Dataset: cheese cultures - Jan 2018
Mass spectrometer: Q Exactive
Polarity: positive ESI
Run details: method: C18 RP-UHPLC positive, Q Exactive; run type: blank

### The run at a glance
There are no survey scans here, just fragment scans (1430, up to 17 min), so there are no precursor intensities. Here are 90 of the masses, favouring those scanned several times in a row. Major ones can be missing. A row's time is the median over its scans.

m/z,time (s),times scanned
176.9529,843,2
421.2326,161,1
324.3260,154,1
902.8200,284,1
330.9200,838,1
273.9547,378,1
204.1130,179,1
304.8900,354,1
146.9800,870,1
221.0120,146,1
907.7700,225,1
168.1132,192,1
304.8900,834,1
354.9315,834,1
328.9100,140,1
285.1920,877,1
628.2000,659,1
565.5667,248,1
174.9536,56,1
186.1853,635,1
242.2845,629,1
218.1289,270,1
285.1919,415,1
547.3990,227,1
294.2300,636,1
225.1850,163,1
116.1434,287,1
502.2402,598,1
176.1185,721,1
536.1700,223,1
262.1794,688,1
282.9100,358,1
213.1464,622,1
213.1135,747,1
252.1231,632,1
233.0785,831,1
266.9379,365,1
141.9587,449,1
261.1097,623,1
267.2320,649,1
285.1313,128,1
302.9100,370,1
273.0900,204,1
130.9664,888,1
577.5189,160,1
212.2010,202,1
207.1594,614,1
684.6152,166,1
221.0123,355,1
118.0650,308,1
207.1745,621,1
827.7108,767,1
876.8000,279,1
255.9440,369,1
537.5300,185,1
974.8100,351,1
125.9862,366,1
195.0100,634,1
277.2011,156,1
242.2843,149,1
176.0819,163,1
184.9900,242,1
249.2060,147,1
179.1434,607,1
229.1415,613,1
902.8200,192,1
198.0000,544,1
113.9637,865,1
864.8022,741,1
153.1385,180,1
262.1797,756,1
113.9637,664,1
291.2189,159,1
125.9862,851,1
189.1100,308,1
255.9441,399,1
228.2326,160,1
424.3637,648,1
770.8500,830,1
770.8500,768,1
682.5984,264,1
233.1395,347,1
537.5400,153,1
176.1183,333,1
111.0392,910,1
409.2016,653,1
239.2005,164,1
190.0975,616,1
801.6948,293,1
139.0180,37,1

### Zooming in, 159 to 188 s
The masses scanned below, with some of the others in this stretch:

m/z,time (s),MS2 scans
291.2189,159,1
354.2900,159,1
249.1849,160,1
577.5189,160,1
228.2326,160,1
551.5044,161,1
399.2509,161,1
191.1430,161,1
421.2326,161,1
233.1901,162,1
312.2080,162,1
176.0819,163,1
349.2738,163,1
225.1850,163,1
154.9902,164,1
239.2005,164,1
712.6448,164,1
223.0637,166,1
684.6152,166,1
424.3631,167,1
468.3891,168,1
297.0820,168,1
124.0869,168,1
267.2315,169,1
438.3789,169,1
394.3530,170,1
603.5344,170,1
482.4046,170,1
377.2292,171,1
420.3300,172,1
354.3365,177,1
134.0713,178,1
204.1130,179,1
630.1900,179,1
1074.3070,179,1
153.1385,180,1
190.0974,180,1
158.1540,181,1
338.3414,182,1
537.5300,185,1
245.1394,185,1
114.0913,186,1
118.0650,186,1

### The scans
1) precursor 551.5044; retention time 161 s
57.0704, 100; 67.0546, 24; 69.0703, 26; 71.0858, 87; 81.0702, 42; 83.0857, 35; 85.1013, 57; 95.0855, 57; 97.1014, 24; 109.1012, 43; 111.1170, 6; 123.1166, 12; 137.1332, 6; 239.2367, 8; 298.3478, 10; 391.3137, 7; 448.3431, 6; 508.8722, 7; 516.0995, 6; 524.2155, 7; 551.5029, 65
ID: Ion formula probably C35H67O4+.
Peak assignments: 57.0704 C4H9+; 67.0546 C5H7+; 69.0703 C5H9+; 71.0858 C5H11+; 81.0702 C6H9+; 83.0857 C6H11+; 85.1013 C6H13+; 95.0855 C7H11+; 97.1014 C7H13+; 109.1012 C8H13+; 111.1170 C8H15+; 123.1166 C9H15+; 137.1332 C10H17+; 239.2367 C16H31O+; 551.5029 precursor

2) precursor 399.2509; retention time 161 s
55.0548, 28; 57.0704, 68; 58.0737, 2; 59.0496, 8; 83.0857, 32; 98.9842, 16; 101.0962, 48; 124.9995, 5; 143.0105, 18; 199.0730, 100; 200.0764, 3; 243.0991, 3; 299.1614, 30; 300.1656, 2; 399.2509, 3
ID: Tentatively Tri(butoxyethyl)phosphate, CCCCOCCOP(=O)(OCCOCCCC)OCCOCCCC (C18H39O7P, [M+H]+).
Peak assignments: 55.0548 C4H7+; 57.0704 C4H9+; 59.0496 C3H7O+; 83.0857 C6H11+; 98.9842 H4O4P+; 101.0962 C6H13O+; 124.9995 C2H6O4P+; 143.0105 C2H8O5P+; 199.0730 C6H16O5P+; 299.1614 C12H28O6P+ loss of C6H12O; 399.2509 precursor
Ranked candidates for C18H39O7P [M+H]+: Tri(butoxyethyl)phosphate, CCCCOCCOP(=O)(OCCOCCCC)OCCOCCCC (50%); none of these (50%)

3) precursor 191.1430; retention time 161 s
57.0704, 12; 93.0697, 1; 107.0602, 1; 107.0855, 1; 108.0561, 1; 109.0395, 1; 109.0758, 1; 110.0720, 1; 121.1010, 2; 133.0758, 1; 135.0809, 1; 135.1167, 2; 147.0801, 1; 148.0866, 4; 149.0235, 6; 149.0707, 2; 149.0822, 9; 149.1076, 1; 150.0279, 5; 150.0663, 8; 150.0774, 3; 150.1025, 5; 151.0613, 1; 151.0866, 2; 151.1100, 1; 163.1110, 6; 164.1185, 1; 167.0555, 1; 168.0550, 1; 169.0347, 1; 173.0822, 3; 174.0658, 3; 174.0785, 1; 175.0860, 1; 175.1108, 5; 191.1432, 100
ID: Composition C13H19O+; not identified further. This scan alone may not settle the call.

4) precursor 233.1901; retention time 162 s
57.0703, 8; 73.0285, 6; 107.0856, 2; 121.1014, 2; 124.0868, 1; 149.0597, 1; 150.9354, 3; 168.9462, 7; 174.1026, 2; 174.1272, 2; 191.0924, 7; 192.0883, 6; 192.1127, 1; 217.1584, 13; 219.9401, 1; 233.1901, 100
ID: Composition C16H25O+; not identified further. This scan alone may not settle the call.

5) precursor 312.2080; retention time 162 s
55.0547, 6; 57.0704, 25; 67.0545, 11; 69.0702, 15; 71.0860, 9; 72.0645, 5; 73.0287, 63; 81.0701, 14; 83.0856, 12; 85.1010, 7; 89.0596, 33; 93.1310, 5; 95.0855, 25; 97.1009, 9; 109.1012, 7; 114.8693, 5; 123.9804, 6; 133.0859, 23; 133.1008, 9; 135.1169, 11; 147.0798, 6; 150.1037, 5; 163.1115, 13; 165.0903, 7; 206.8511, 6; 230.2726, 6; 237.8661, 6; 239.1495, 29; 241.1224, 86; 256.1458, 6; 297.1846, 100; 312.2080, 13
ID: By mass alone: 163.1115 C11H15O+, 135.1169 C10H15+, 133.1008 C10H13+, 109.1012 C8H13+, 97.1009 C7H13+, 95.0855 C7H11+, 89.0596 C4H9O2+, 85.1010 C6H13+, 83.0856 C6H11+, 81.0701 C6H9+, 73.0287 C3H5O2+, 71.0860 C5H11+, 69.0702 C5H9+, 67.0545 C5H7+, 57.0704 C4H9+, 55.0547 C4H7+. Commonly read as 89.0596 (polyethylene glycol unit), though other structures fit. Formula: undetermined. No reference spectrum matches.

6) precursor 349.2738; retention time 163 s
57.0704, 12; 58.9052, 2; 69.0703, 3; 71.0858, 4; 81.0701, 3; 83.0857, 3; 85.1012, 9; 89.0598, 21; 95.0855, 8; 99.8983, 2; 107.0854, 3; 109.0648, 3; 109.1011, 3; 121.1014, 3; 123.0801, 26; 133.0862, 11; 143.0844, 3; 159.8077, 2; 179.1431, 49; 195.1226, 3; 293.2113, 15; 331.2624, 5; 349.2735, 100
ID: Composition C22H37O3+; not identified further.
Peak assignments: 57.0704 C4H9+; 69.0703 C5H9+; 71.0858 C5H11+; 81.0701 C6H9+; 83.0857 C6H11+; 85.1012 C6H13+; 95.0855 C7H11+; 107.0854 C8H11+; 109.0648 C7H9O+; 109.1011 C8H13+; 121.1014 C9H13+; 123.0801 C8H11O+; 179.1431 C12H19O+ loss of C10H18O2; 293.2113 C18H29O3+ loss of C4H8; 331.2624 C22H35O2+ loss of H2O; 349.2735 precursor

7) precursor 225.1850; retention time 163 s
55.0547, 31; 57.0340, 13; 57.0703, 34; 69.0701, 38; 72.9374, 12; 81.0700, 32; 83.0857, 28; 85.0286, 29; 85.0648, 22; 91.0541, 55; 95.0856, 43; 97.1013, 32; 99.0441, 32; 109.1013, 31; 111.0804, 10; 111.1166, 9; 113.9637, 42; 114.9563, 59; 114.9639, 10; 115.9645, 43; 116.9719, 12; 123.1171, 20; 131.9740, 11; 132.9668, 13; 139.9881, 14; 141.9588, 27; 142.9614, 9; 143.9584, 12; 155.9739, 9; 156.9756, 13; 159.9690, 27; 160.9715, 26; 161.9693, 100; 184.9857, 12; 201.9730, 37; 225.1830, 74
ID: By mass alone: 123.1171 C9H15+, 111.1166 C8H15+, 111.0804 C7H11O+, 109.1013 C8H13+, 99.0441 C5H7O2+, 97.1013 C7H13+, 95.0856 C7H11+, 85.0648 C5H9O+, 85.0286 C4H5O2+, 83.0857 C6H11+, 81.0700 C6H9+, 69.0701 C5H9+, 57.0703 C4H9+, 57.0340 C3H5O+, 55.0547 C4H7+. Formula: undetermined. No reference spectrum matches.

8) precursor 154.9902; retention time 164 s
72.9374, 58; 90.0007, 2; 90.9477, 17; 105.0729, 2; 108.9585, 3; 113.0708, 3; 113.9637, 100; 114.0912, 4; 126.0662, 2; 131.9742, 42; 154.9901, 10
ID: Reads as inorganic or metal-containing ion.

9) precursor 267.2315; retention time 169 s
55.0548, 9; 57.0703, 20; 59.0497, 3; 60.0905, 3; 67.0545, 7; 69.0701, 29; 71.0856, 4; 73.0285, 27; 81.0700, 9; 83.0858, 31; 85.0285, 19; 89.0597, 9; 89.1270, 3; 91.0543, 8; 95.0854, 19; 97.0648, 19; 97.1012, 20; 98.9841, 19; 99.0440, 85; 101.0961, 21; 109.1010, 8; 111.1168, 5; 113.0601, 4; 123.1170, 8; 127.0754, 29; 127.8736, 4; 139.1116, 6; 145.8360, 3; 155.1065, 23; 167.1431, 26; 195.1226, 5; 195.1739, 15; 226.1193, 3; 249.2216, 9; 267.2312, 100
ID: Composition C17H31O2+; not identified further.
Peak assignments: 55.0548 C4H7+; 57.0703 C4H9+; 67.0545 C5H7+; 69.0701 C5H9+ loss of C12H22O2; 71.0856 C5H11+ loss of C12H20O2; 73.0285 C3H5O2+ loss of C14H26; 81.0700 C6H9+ loss of C11H22O2; 83.0858 C6H11+ loss of C11H20O2; 85.0285 C4H5O2+ loss of C13H26; 91.0543 C7H7+; 95.0854 C7H11+ loss of C10H20O2; 97.0648 C6H9O+ loss of C11H22O; 97.1012 C7H13+ loss of C10H18O2; 99.0440 C5H7O2+ loss of C12H24; 101.0961 C6H13O+ loss of C11H18O; 109.1010 C8H13+ loss of C9H18O2; 111.1168 C8H15+ loss of C9H16O2; 113.0601 C6H9O2+ loss of C11H22; 123.1170 C9H15+ loss of C8H16O2; 127.0754 C7H11O2+ loss of C10H20; 139.1116 C9H15O+ loss of C8H16O; 155.1065 C9H15O2+ loss of C8H16; 167.1431 C11H19O+ loss of C6H12O; 195.1739 C13H23O+ loss of C4H8O; 249.2216 C17H29O+ loss of H2O; 267.2312 precursor

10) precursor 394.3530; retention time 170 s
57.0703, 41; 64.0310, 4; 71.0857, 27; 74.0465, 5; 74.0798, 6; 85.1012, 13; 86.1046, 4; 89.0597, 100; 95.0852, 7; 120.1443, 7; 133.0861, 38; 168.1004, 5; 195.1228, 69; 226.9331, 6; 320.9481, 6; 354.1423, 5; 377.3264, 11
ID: C21H48NO5+; most likely C21H44O5 as [M+NH4]+. No structure assigned.
Peak assignments: 57.0703 C4H9+; 71.0857 C5H11+; 85.1012 C6H13+; 95.0852 C7H11+; 195.1228 C8H19O5+ loss of C13H29N; 377.3264 C21H45O5+ loss of NH3

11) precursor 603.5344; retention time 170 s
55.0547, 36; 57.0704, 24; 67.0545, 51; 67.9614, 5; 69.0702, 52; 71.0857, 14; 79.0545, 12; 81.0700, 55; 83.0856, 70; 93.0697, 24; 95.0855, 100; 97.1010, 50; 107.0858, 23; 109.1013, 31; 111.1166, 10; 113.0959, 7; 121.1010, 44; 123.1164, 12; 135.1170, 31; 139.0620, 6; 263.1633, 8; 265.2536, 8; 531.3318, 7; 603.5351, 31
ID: C39H71O4+; most likely C39H72O5 as [M+H-H2O]+. No structure assigned.
Peak assignments: 55.0547 C4H7+; 57.0704 C4H9+; 67.0545 C5H7+; 69.0702 C5H9+; 71.0857 C5H11+; 79.0545 C6H7+; 81.0700 C6H9+; 83.0856 C6H11+; 93.0697 C7H9+; 95.0855 C7H11+; 97.1010 C7H13+; 107.0858 C8H11+; 109.1013 C8H13+; 111.1166 C8H15+; 113.0959 C7H13O+; 121.1010 C9H13+; 123.1164 C9H15+; 135.1170 C10H15+; 263.1633 C16H23O3+; 265.2536 C18H33O+; 603.5351 precursor

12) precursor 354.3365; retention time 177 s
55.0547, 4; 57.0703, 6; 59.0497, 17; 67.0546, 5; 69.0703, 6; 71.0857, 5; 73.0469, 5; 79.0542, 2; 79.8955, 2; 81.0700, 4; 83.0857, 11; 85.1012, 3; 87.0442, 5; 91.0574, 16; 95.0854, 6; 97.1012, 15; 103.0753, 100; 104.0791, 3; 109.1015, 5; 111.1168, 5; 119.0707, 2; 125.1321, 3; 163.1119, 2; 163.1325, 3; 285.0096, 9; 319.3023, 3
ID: Composition C22H44NO2+; not identified further.
Peak assignments: 55.0547 C4H7+; 57.0703 C4H9+; 59.0497 C3H7O+; 67.0546 C5H7+; 69.0703 C5H9+; 71.0857 C5H11+; 81.0700 C6H9+; 83.0857 C6H11+; 87.0442 C4H7O2+; 95.0854 C7H11+; 97.1012 C7H13+; 103.0753 C5H11O2+; 109.1015 C8H13+; 111.1168 C8H15+

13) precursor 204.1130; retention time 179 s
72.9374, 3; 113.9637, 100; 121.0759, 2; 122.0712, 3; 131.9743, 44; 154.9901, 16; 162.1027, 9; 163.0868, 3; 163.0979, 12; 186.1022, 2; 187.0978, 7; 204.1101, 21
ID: Ion formula probably C11H14N3O+. This spectrum alone may not be enough to confirm it. Much of the strong signal is not assigned to this ion.

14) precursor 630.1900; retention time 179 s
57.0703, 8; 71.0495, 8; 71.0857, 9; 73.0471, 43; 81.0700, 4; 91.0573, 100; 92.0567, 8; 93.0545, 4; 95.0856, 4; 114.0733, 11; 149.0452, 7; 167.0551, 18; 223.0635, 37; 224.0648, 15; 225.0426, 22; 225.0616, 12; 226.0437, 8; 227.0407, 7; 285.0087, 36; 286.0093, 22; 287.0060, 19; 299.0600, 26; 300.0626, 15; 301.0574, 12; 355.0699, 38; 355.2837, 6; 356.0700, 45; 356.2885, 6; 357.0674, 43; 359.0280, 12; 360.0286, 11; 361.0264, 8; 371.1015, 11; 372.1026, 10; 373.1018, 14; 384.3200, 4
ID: By mass alone: 71.0857 C5H11+, 71.0495 C4H7O+, 57.0703 C4H9+. Formula: undetermined. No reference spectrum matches.

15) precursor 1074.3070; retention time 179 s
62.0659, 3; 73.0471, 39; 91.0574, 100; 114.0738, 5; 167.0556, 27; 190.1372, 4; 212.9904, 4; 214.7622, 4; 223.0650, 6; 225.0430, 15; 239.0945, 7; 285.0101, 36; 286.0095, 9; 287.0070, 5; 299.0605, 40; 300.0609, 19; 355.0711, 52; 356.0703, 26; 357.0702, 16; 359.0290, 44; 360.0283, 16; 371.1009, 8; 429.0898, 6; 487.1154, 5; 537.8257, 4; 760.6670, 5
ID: Reads as siloxane background ion.

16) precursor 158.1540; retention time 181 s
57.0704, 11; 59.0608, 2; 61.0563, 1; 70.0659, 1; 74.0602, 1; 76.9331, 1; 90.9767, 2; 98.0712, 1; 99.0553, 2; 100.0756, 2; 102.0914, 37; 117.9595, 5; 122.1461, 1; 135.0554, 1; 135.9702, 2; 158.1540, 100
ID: C9H20NO+; most likely C9H19NO as [M+H]+. No structure assigned. This scan alone may not settle the call.
Peak assignments: 57.0704 C4H9+ loss of C5H11NO; 100.0756 C5H10NO+ loss of C4H10; 102.0914 C5H12NO+ loss of C4H8; 158.1540 precursor

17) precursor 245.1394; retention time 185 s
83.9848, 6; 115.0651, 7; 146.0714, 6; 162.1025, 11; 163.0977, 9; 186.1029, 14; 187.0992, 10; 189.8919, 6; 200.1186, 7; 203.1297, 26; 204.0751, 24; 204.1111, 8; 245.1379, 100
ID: Neutral losses: C2H2O to 203.1297, CH3NO to 200.1186. By mass alone: 163.0977 C8H11N4+, 162.1025 C9H12N3+, 146.0714 C8H8N3+. Formula: undetermined. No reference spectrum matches.

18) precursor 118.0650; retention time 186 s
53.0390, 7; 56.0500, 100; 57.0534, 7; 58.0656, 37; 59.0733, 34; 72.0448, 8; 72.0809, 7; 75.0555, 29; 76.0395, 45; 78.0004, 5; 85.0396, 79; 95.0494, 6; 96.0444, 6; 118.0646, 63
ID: Ion formula probably C8H8N+.

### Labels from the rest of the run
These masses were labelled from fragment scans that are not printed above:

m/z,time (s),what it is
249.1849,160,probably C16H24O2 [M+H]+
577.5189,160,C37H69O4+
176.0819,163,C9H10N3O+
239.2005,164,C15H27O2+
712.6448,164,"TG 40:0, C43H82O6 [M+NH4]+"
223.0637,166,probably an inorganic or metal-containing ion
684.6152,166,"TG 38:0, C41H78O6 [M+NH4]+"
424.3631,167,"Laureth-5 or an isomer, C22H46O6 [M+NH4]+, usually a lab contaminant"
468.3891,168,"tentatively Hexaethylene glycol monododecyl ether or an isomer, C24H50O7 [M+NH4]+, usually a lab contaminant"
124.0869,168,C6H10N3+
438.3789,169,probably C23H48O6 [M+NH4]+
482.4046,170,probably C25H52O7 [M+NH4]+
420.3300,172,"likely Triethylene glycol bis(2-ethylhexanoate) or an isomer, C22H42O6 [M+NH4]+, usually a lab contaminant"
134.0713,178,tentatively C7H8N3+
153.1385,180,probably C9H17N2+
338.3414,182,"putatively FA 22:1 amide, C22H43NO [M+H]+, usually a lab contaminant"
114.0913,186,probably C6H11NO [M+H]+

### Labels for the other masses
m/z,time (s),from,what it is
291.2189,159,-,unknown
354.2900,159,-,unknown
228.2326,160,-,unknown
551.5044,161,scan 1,tentatively C35H67O4+
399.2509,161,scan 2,"tentatively Tri(butoxyethyl)phosphate, C18H39O7P [M+H]+, usually a lab contaminant"
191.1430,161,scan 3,probably C13H19O+
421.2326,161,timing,"probably [M+Na]+ of the molecule that gives 399.2509 (tentatively Tri(butoxyethyl)phosphate), usually a lab contaminant"
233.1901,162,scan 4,probably C16H25O+
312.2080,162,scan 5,unknown
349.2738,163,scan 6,C22H37O3+
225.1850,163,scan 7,unknown
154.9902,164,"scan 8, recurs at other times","probably an inorganic or metal-containing ion (perhaps background, or a peak's tail)"
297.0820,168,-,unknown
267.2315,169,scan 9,C17H31O2+
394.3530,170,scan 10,probably C21H44O5 [M+NH4]+
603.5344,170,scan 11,probably C39H72O5 [M+H-H2O]+
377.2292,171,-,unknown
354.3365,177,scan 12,C22H44NO2+
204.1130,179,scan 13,tentatively C11H14N3O+ (the spectrum may be mixed)
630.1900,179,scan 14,unknown
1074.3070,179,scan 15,probably a siloxane background ion
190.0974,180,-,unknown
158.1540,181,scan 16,probably C9H19NO [M+H]+
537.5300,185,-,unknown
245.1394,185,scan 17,unknown
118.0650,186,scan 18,tentatively C8H8N+

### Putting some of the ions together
- At 161 s, 2 masses probably come from one molecule, tentatively Tri(butoxyethyl)phosphate (C18H39O7P), usually a lab contaminant: 399.2509 [M+H]+ and 421.2326 [M+Na]+.